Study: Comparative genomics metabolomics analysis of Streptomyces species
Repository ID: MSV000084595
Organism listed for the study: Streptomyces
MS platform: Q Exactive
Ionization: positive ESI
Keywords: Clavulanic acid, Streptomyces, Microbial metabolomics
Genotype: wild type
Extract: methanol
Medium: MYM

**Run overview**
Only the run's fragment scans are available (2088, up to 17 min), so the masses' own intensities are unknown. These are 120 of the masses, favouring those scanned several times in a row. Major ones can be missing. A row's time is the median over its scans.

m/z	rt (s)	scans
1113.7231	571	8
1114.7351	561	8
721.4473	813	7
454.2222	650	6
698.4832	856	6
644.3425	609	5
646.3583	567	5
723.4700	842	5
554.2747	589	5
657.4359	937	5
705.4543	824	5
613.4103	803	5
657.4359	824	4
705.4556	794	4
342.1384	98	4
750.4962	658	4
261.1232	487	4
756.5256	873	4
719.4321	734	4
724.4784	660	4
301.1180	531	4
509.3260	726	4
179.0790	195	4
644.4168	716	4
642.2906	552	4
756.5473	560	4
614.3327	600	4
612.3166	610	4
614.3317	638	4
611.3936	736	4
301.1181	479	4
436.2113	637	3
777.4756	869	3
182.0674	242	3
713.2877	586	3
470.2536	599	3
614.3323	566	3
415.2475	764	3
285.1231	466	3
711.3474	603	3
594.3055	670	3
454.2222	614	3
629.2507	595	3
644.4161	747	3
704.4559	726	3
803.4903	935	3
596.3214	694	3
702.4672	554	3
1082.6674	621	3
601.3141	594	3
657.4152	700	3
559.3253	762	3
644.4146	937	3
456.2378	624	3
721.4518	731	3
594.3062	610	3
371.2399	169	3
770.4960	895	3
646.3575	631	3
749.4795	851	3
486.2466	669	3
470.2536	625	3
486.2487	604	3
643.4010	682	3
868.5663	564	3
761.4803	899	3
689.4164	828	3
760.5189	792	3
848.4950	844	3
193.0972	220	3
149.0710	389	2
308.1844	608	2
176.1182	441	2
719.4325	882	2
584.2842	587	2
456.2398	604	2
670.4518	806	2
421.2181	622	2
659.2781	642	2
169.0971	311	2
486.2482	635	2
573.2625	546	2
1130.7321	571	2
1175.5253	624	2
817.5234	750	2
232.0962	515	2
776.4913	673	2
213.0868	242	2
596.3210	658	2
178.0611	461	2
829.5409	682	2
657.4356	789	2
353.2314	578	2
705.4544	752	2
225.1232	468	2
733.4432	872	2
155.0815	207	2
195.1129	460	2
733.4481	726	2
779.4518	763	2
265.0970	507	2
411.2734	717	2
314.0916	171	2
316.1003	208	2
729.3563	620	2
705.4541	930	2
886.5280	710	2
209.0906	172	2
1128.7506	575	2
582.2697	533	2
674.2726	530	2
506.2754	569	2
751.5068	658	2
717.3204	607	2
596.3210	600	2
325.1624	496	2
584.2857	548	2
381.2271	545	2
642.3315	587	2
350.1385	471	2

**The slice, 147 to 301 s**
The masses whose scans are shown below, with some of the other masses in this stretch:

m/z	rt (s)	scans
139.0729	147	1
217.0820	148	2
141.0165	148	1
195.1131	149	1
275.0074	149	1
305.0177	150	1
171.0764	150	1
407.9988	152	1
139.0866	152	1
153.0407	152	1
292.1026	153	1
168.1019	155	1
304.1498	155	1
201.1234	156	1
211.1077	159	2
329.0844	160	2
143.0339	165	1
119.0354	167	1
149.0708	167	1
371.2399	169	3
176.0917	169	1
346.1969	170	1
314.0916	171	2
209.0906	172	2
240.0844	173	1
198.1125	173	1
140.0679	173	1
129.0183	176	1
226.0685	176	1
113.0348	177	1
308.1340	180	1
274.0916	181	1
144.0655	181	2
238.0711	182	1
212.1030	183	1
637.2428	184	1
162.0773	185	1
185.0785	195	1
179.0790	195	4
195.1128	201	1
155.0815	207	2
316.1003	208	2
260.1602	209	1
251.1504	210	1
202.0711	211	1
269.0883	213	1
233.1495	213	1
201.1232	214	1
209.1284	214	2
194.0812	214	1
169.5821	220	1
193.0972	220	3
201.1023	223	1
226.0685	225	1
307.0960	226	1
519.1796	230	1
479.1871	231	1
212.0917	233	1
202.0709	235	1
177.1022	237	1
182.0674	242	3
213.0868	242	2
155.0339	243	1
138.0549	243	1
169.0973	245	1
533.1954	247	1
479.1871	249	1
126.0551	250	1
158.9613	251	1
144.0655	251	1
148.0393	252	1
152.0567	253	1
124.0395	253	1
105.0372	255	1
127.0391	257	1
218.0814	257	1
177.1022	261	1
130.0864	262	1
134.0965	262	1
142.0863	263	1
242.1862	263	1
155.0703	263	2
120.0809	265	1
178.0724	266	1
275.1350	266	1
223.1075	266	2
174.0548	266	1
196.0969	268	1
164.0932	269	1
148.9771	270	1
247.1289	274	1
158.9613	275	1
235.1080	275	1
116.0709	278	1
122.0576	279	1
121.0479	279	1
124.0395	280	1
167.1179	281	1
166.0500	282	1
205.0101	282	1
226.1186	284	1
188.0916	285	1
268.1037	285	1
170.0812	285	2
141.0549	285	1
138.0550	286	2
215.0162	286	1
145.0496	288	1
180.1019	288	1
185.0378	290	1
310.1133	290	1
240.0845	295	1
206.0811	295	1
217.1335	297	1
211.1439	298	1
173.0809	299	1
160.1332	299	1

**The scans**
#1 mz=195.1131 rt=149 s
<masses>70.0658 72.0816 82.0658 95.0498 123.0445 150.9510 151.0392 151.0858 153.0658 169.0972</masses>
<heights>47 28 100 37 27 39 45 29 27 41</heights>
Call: Ion C10H15N2O2+, likely [M+H]+ of C10H14N2O2; structure open. A better scan would help confirm this.
Assigned peaks:
70.0658 = C4H8N+
72.0816 = C4H10N+
82.0658 = C5H8N+
95.0498 = C6H7O+
123.0445 = C7H7O2+ (C3H8N2 lost)
153.0658 = C7H9N2O2+ (C3H6 lost)
169.0972 = C8H13N2O2+ (C2H2 lost)

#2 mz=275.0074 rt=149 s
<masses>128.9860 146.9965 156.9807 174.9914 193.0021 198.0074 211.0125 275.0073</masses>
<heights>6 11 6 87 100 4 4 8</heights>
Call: Reads as metal adduct ion.

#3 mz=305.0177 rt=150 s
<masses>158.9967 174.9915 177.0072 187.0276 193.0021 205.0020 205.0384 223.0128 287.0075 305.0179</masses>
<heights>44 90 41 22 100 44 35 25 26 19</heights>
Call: Reads as metal adduct ion.

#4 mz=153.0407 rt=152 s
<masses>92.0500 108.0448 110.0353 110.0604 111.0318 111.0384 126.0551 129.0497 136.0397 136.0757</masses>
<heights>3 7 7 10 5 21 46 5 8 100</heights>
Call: Ion C5H5N4O2+, likely [M+H]+ of C5H4N4O2; structure open. Much of the strong signal is not assigned to this ion.

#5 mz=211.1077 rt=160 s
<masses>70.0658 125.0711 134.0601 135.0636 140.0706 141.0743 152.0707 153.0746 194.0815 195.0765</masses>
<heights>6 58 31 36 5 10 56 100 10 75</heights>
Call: Ion formula C10H15N2O3+; adduct and structure open.
Assigned peaks:
70.0658 = C4H8N+
125.0711 = C6H9N2O+ (C4H6O2 lost)
134.0601 = C8H8NO+ (C2H7NO2 lost)
140.0706 = C7H10NO2+ (C3H5NO lost)
152.0707 = C8H10NO2+ (C2H5NO lost)
194.0815 = C10H12NO3+ (NH3 lost)
195.0765 = C9H11N2O3+ (CH4 lost)

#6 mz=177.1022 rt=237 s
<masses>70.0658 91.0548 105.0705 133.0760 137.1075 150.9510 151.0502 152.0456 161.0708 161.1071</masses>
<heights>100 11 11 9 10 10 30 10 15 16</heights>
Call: Tentative composition C10H13N2O+.
Assigned peaks:
70.0658 = C4H8N+
91.0548 = C7H7+ (C3H6N2O lost)
105.0705 = C8H9+ (C2H4N2O lost)
133.0760 = C8H9N2+ (C2H4O lost)
161.0708 = C9H9N2O+ (CH4 lost)

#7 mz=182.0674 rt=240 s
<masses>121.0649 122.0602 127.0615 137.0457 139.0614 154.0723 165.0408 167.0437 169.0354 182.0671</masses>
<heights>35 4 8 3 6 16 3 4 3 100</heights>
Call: Ion C6H8N5O2+, likely [M+H]+ of C6H7N5O2; structure open.

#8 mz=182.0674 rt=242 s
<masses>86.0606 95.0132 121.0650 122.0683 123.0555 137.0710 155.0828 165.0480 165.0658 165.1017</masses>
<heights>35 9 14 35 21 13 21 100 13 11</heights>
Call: Ion formula C6H8N5O2+; adduct and structure open. A better scan would help confirm this. Much of the strong signal is not assigned to this ion.

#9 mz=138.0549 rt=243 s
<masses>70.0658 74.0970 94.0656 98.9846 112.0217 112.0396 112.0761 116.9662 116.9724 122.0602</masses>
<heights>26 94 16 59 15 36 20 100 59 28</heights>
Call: Ion formula C7H8NO2+; adduct and structure open. Much of the strong signal is not assigned to this ion.

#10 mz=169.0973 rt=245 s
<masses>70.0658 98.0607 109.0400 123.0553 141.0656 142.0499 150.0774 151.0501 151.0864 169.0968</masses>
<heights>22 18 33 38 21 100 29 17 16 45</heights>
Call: Ion C8H13N2O2+, likely [M+H]+ of C8H12N2O2; structure open.
Assigned peaks:
70.0658 = C4H8N+ (C4H5NO2 lost)
98.0607 = C5H8NO+ (C3H5NO lost)
109.0400 = C5H5N2O+ (C3H8O lost)
123.0553 = C6H7N2O+ (C2H6O lost)
141.0656 = C6H9N2O2+ (C2H4 lost)
151.0864 = C8H11N2O+ (H2O lost)
169.0968 = C8H13N2O2+ (precursor)

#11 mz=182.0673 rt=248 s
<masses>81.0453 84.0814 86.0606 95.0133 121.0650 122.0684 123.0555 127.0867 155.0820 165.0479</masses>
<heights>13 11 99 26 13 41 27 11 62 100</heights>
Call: Ion formula C6H8N5O2+; adduct and structure open. A better scan would help confirm this.

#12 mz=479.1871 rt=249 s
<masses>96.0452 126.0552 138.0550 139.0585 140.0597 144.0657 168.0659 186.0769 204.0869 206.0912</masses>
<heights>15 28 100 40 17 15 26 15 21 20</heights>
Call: [M+H-H2O]+ of C19H32N2O13; probably (NAG)(NAM)-None, CC(=O)NC1C(OC2C(CO)OC(O)C(NC(C)=O)C2OC(C)C(=O)O)OC(CO)C(O)C1O or a near isomer. Likely class: Organooxygen compounds.
Assigned peaks:
96.0452 = C5H6NO+
126.0552 = C6H8NO2+
138.0550 = C7H8NO2+
144.0657 = C6H10NO3+
168.0659 = C8H10NO3+
186.0769 = C8H12NO4+
204.0869 = C8H14NO5+
Chance of each structure:
(NAG)(NAM)-None, CC(=O)NC1C(OC2C(CO)OC(O)C(NC(C)=O)C2OC(C)C(=O)O)OC(CO)C(O)C1O as [M+H-H2O]+ 0.12
(NAG)(anNAM)-None, CC(=O)NC1C(OC2C3COC(O3)C(NC(C)=O)C2OC(C)C(=O)O)OC(CO)C(O)C1O as [M+H]+ 0.04
other 0.84

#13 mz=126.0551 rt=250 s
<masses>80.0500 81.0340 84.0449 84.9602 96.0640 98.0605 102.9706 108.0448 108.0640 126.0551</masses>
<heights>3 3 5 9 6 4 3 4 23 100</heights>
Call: Ion C6H8NO2+, likely [M+H]+ of C6H7NO2; structure open.

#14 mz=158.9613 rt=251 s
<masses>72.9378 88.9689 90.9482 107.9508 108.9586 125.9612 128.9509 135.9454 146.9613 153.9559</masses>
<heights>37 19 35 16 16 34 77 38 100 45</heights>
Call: Reads as salt cluster ion.

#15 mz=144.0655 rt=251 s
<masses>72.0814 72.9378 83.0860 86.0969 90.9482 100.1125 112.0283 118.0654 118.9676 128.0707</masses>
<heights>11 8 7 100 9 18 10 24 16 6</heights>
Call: Tentative composition C6H10NO3+. Much of the strong signal is not assigned to this ion.

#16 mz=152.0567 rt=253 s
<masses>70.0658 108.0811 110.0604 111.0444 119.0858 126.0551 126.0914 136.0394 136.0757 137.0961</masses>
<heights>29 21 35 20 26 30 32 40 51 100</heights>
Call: Tentative composition C5H6N5O+. A better scan would help confirm this. Much of the strong signal is not assigned to this ion.

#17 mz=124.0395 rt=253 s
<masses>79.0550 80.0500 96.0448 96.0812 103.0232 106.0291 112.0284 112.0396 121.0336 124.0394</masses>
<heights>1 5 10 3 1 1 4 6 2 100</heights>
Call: Ion C6H6NO2+, likely [M+H]+ of C6H5NO2; structure open.
Assigned peaks:
80.0500 = C5H6N+ (CO2 lost)
96.0448 = C5H6NO+ (CO lost)
106.0291 = C6H4NO+ (H2O lost)
124.0394 = C6H6NO2+ (precursor)

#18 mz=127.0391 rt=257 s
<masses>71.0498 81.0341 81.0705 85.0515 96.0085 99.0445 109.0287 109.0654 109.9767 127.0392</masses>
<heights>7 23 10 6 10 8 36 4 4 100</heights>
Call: Ion formula C6H7O3+; adduct and structure open. Likely class: Phenols. A better scan would help confirm this.
Assigned peaks:
71.0498 = C4H7O+ (C2O2 lost)
81.0341 = C5H5O+ (CH2O2 lost)
99.0445 = C5H7O2+ (CO lost)
109.0287 = C6H5O2+ (H2O lost)
127.0392 = C6H7O3+ (precursor)

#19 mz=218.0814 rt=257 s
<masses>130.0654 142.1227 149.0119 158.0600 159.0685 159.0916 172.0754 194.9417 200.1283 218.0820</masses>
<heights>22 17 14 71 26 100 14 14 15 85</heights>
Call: Tentative composition C12H12NO3+.

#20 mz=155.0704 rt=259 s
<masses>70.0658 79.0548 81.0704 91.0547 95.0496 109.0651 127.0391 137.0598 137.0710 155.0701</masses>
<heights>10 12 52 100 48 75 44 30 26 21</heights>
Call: Precursor loses CH2O2 to 109.0651, C2H4O2 to 95.0496, CH2O2 + H2O to 91.0547, C2H2O3 to 81.0704. By mass alone: 127.0391 C6H7O3+, 109.0651 C7H9O+, 95.0496 C6H7O+, 91.0547 C7H7+, 81.0704 C6H9+, 79.0548 C6H7+. Often a marker: 91.0547 (benzyl or tropylium); isomers are possible.

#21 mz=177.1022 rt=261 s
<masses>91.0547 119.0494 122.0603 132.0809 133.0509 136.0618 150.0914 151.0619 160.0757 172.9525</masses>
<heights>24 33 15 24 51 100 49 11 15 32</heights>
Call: Tentative composition C10H13N2O+.

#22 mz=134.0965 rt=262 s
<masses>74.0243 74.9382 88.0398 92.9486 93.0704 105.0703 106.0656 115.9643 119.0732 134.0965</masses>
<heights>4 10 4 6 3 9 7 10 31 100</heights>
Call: Likely Halostachine, CNCC(O)c1ccccc1 (C9H13NO, [M+H-H2O]+).
Assigned peaks:
93.0704 = C7H9+ (C2H3N lost)
105.0703 = C8H9+ (CH3N lost)
106.0656 = C7H8N+ (C2H4 lost)
119.0732 = C8H9N+•
134.0965 = C9H12N+ (precursor)
Chance of each structure for C9H13NO [M+H-H2O]+:
Halostachine, CNCC(O)c1ccccc1 0.80
other 0.20

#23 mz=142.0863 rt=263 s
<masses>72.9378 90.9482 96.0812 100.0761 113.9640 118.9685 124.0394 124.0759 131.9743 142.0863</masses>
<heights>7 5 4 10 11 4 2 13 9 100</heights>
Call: Ion formula C7H12NO2+; adduct and structure open.

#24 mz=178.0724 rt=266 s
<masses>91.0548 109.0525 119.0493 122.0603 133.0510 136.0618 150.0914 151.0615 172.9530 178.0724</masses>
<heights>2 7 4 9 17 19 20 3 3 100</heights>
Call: Tentative composition C7H8N5O+.
Assigned peaks:
133.0510 = C6H5N4+ (CH3NO lost)
136.0618 = C5H6N5+ (C2H2O lost)
151.0615 = C6H7N4O+ (HCN lost)
178.0724 = C7H8N5O+ (precursor)

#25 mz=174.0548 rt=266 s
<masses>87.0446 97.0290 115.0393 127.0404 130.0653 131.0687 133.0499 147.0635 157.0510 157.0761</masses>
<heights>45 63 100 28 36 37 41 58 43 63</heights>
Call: Tentative composition C10H8NO2+. Much of the strong signal is not assigned to this ion.

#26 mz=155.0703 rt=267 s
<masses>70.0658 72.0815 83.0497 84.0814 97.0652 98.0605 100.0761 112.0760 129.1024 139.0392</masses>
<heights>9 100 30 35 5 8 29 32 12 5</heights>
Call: By mass alone: 139.0392 C7H7O3+, 98.0605 C5H8NO+, 83.0497 C5H7O+.

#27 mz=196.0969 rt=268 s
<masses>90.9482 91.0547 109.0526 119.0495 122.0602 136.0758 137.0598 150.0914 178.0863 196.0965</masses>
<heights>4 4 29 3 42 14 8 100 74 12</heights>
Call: Tentatively 2-(4-hydroxyanilino)butanoic acid, CCC(Nc1ccc(O)cc1)C(=O)O or a related isomer (C10H13NO3, [M+H]+).
Assigned peaks:
109.0526 = C6H7NO+•
122.0602 = C7H8NO+ (C3H6O2 lost)
136.0758 = C8H10NO+ (C2H4O2 lost)
137.0598 = C8H9O2+ (C2H5NO lost)
150.0914 = C9H12NO+ (CH2O2 lost)
178.0863 = C10H12NO2+ (H2O lost)
196.0965 = C10H14NO3+ (precursor)
Chance of each structure for C10H13NO3 [M+H]+:
2-(4-hydroxyanilino)butanoic acid, CCC(Nc1ccc(O)cc1)C(=O)O 0.33
other 0.67

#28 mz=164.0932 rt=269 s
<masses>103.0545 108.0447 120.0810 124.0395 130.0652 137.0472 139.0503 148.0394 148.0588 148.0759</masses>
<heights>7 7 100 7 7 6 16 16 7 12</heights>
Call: By mass alone: 120.0810 C8H10N+, 108.0447 C6H6NO+, 103.0545 C8H7+. Often a marker: 120.0810 (phenylalanine immonium); isomers are possible.

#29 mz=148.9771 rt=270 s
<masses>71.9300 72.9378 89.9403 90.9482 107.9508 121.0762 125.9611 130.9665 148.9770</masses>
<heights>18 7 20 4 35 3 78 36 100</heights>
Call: Reads as inorganic or metal-containing ion.

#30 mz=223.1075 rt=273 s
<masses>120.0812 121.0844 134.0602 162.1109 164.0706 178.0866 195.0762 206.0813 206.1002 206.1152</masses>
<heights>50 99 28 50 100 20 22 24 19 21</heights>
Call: Ion C11H15N2O3+, likely [M+H]+ of C11H14N2O3; structure open.
Assigned peaks:
120.0812 = C8H10N+
134.0602 = C8H8NO+ (C3H7NO2 lost)
164.0706 = C9H10NO2+ (C2H5NO lost)
178.0866 = C10H12NO2+ (CH3NO lost)
195.0762 = C9H11N2O3+ (C2H4 lost)
206.0813 = C11H12NO3+ (NH3 lost)

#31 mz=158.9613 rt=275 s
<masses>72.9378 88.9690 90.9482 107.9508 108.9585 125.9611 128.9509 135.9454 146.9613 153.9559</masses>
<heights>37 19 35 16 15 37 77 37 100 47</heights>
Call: Reads as salt cluster ion.

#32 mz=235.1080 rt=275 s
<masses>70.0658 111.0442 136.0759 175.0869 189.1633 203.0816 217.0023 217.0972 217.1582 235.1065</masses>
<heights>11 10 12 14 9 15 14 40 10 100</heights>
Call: Precursor loses H2O to 217.0972, CH4O to 203.0816, C2H4O2 to 175.0869. By mass alone: 136.0759 C8H10NO+, 111.0442 C6H7O2+, 70.0658 C4H8N+. Often a marker: 136.0759 (tyrosine immonium), 70.0658 (proline immonium); isomers are possible.

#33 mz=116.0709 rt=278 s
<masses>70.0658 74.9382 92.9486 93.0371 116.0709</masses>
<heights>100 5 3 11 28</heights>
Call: [M+H]+ of C5H9NO2; probably Proline, O=C(O)C1CCCN1 or a near isomer. Likely class: Carboxylic acids and derivatives.
Assigned peaks:
70.0658 = C4H8N+ (CH2O2 lost)
116.0709 = C5H10NO2+ (precursor)
Chance of each structure for C5H9NO2 [M+H]+:
Proline, O=C(O)C1CCCN1 0.48
other 0.52

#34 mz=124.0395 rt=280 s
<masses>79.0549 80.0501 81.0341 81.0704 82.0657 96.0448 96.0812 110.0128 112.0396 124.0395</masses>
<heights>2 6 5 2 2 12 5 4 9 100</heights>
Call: Ion C6H6NO2+, likely [M+H]+ of C6H5NO2; structure open. A better scan would help confirm this.
Assigned peaks:
80.0501 = C5H6N+ (CO2 lost)
81.0341 = C5H5O+ (HNCO lost)
96.0448 = C5H6NO+ (CO lost)
124.0395 = C6H6NO2+ (precursor)
Chance of each structure for C6H5NO2 [M+H]+:
nicotinic acid, O=C(O)c1cccnc1 0.27
Isonicotinic acid, O=C(O)c1ccncc1 0.04
1,4-dihydrofuro[3,4-b]pyrrol-6-one, O=C1OCc2cc[nH]c21 0.04
other 0.65

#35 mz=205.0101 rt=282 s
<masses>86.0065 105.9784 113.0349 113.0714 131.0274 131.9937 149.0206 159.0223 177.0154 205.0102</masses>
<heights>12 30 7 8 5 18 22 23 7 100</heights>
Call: Tentatively 3,4-dithia-7,9-diazabicyclo[4.2.2]decane-8,10-dione, O=C1NC2CSSCC1NC2=O or a related isomer (C6H8N2O2S2, [M+H]+).
Assigned peaks:
86.0065 = C3H4NS+
105.9784 = C2H4NS2+ (C4H5NO2 lost)
113.0349 = C4H5N2O2+ (C2H4S2 lost)
113.0714 = C5H9N2O+ (COS2 lost)
131.0274 = C4H7N2OS+ (C2H2OS lost)
131.9937 = C4H6NS2+ (C2H3NO2 lost)
149.0206 = C4H9N2S2+ (C2O2 lost)
159.0223 = C5H7N2O2S+ (CH2S lost)
177.0154 = C5H9N2OS2+ (CO lost)
205.0102 = C6H9N2O2S2+ (precursor)

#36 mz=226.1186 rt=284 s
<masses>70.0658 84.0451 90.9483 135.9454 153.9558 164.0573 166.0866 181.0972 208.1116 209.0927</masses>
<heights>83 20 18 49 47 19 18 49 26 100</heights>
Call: Ion C10H16N3O3+, likely [M+H]+ of C10H15N3O3; structure open.
Assigned peaks:
70.0658 = C4H8N+
84.0451 = C4H6NO+
166.0866 = C9H12NO2+ (CH4N2O lost)
181.0972 = C9H13N2O2+ (CH3NO lost)
209.0927 = C10H13N2O3+ (NH3 lost)

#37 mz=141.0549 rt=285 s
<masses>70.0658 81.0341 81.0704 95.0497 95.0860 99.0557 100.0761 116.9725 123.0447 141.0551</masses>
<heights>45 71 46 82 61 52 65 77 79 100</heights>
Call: Precursor loses H2O to 123.0447, CH2O2 to 95.0497, C2H4O2 to 81.0341. By mass alone: 123.0447 C7H7O2+, 99.0557 C4H7N2O+, 95.0497 C6H7O+, 81.0704 C6H9+, 81.0341 C5H5O+.

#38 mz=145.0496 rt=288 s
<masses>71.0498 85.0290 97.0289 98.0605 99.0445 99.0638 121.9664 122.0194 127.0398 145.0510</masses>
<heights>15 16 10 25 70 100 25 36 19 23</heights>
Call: Tentative composition C6H9O4+.

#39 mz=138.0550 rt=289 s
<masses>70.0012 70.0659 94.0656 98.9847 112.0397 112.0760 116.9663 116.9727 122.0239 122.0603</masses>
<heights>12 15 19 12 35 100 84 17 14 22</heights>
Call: Ion formula C7H8NO2+; adduct and structure open. Much of the strong signal is not assigned to this ion.

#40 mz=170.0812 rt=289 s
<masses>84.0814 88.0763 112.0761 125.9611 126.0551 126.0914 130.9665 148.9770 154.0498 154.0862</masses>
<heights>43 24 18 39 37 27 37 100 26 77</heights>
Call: Tentative composition C8H12NO3+.

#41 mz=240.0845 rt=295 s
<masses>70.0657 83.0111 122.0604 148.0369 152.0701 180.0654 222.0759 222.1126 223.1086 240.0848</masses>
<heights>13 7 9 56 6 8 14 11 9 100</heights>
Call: Tentative composition C9H15NNaO5+. This ion alone may not settle the call.
Assigned peaks:
70.0657 = C4H8N+
83.0111 = C2H4NaO2+
122.0604 = C7H8NO+
148.0369 = C6H7NNaO2+ (C3H8O3 lost)
152.0701 = C8H10NO2+
180.0654 = C9H10NO3+
240.0848 = C9H15NNaO5+ (precursor)

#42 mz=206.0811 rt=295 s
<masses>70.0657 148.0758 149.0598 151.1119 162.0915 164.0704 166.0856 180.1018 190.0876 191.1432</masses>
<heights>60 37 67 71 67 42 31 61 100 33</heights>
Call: Tentative composition C11H12NO3+.
Assigned peaks:
70.0657 = C4H8N+
148.0758 = C9H10NO+ (C2H2O2 lost)
149.0598 = C9H9O2+ (C2H3NO lost)
162.0915 = C10H12NO+ (CO2 lost)
164.0704 = C9H10NO2+ (C2H2O lost)

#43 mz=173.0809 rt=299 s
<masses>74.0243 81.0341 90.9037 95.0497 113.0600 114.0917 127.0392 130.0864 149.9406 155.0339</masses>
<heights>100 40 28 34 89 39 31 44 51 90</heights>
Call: Precursor loses C2H6O to 127.0392, C2H4O2 to 113.0600. By mass alone: 127.0392 C6H7O3+, 113.0600 C6H9O2+, 95.0497 C6H7O+, 81.0341 C5H5O+.

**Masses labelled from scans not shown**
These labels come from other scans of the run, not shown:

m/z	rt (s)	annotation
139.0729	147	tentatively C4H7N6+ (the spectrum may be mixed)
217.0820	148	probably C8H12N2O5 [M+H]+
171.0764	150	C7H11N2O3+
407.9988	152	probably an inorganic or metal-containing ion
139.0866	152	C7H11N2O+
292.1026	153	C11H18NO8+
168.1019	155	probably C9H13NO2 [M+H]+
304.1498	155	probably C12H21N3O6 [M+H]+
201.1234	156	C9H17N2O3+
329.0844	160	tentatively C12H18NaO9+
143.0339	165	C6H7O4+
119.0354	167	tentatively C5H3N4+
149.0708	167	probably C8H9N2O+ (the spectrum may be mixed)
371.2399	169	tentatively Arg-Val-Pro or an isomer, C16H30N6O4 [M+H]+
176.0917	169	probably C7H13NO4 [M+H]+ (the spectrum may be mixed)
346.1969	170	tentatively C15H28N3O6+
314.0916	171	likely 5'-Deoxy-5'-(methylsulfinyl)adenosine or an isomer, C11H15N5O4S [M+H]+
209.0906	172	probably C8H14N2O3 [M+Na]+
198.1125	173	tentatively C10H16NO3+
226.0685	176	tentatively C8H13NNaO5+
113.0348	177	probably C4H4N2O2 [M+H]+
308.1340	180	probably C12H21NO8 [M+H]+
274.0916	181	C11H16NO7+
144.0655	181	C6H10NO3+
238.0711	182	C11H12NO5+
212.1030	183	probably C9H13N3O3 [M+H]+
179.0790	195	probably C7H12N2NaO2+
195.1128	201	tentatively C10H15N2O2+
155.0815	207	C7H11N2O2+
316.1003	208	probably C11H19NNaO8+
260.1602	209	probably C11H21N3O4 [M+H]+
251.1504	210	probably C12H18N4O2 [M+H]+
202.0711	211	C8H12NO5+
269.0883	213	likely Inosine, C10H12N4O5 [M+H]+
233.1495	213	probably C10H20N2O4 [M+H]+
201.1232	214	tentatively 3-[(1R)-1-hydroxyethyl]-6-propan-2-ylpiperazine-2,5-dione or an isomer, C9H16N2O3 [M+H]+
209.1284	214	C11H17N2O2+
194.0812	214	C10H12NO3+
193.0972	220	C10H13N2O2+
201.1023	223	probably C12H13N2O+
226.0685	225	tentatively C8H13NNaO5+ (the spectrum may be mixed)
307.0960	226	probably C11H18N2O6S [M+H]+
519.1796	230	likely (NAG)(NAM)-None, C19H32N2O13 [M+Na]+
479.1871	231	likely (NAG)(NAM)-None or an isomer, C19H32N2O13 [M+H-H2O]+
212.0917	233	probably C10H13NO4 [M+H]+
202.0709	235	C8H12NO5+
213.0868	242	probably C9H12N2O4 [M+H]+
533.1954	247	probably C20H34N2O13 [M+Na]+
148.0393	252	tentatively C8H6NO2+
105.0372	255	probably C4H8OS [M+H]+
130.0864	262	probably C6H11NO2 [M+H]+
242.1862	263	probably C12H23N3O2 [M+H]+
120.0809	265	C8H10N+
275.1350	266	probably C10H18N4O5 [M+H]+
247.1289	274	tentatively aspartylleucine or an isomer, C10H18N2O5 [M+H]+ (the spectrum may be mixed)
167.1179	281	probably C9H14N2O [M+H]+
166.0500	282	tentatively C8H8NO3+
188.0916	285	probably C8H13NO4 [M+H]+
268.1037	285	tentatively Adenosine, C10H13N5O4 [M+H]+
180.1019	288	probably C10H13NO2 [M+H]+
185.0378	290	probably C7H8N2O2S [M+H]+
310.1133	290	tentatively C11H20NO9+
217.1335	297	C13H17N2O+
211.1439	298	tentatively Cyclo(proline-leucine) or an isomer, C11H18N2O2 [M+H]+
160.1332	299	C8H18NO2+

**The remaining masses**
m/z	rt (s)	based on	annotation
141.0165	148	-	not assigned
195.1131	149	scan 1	probably C10H14N2O2 [M+H]+
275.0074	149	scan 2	probably a metal adduct ion
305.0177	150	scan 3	probably a metal adduct ion
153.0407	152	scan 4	probably C5H4N4O2 [M+H]+ (the spectrum may be mixed)
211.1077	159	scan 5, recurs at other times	C10H15N2O3+ (perhaps background, or a peak's tail)
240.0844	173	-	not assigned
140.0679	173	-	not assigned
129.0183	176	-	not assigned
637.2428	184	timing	probably [2M+Na]+ of the molecule that gives 308.1340 (C12H21NO8)
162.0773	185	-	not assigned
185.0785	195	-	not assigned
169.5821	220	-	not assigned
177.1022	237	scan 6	tentatively C10H13N2O+
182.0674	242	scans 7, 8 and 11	probably C6H7N5O2 [M+H]+
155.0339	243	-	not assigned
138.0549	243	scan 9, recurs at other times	probably C7H8NO2+ (the spectrum may be mixed) (perhaps background, or a peak's tail)
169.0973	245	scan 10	probably C8H12N2O2 [M+H]+
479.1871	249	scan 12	likely (NAG)(NAM)-None or an isomer, C19H32N2O13 [M+H-H2O]+
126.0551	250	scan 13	probably C6H7NO2 [M+H]+
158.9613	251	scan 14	probably a salt cluster ion
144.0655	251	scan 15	tentatively C6H10NO3+ (the spectrum may be mixed)
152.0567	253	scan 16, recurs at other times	tentatively C5H6N5O+ (the spectrum may be mixed) (perhaps background, or a peak's tail)
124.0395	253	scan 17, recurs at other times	probably C6H5NO2 [M+H]+ (perhaps background, or a peak's tail)
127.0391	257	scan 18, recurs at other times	probably C6H7O3+ (perhaps background, or a peak's tail)
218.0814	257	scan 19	tentatively C12H12NO3+
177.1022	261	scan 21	tentatively C10H13N2O+
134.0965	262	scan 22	likely Halostachine, C9H13NO [M+H-H2O]+
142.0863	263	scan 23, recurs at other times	probably C7H12NO2+ (perhaps background, or a peak's tail)
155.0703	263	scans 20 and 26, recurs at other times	not assigned (perhaps background, or a peak's tail)
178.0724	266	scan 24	tentatively C7H8N5O+
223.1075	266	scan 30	probably C11H14N2O3 [M+H]+
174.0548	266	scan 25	tentatively C10H8NO2+ (the spectrum may be mixed)
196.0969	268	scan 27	tentatively 2-(4-hydroxyanilino)butanoic acid or an isomer, C10H13NO3 [M+H]+
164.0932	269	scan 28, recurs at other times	not assigned (perhaps background, or a peak's tail)
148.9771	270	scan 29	probably an inorganic or metal-containing ion
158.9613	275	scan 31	probably a salt cluster ion
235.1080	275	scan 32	not assigned
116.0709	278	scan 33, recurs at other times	likely Proline or an isomer, C5H9NO2 [M+H]+ (perhaps background, or a peak's tail)
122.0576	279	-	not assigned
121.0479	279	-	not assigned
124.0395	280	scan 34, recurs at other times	probably C6H5NO2 [M+H]+ (perhaps background, or a peak's tail)
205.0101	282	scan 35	tentatively 3,4-dithia-7,9-diazabicyclo[4.2.2]decane-8,10-dione or an isomer, C6H8N2O2S2 [M+H]+
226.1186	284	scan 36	probably C10H15N3O3 [M+H]+
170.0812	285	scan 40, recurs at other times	tentatively C8H12NO3+ (perhaps background, or a peak's tail)
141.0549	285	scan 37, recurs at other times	not assigned (perhaps background, or a peak's tail)
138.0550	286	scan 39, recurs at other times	probably C7H8NO2+ (the spectrum may be mixed) (perhaps background, or a peak's tail)
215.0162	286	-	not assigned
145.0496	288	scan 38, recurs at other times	tentatively C6H9O4+ (perhaps background, or a peak's tail)
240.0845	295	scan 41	tentatively C9H15NNaO5+
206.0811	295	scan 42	tentatively C11H12NO3+
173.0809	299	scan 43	not assigned

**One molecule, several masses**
- At 180 s, 2 masses probably come from one molecule, C12H21NO8: 308.1340 [M+H]+ and 637.2428 [2M+Na]+.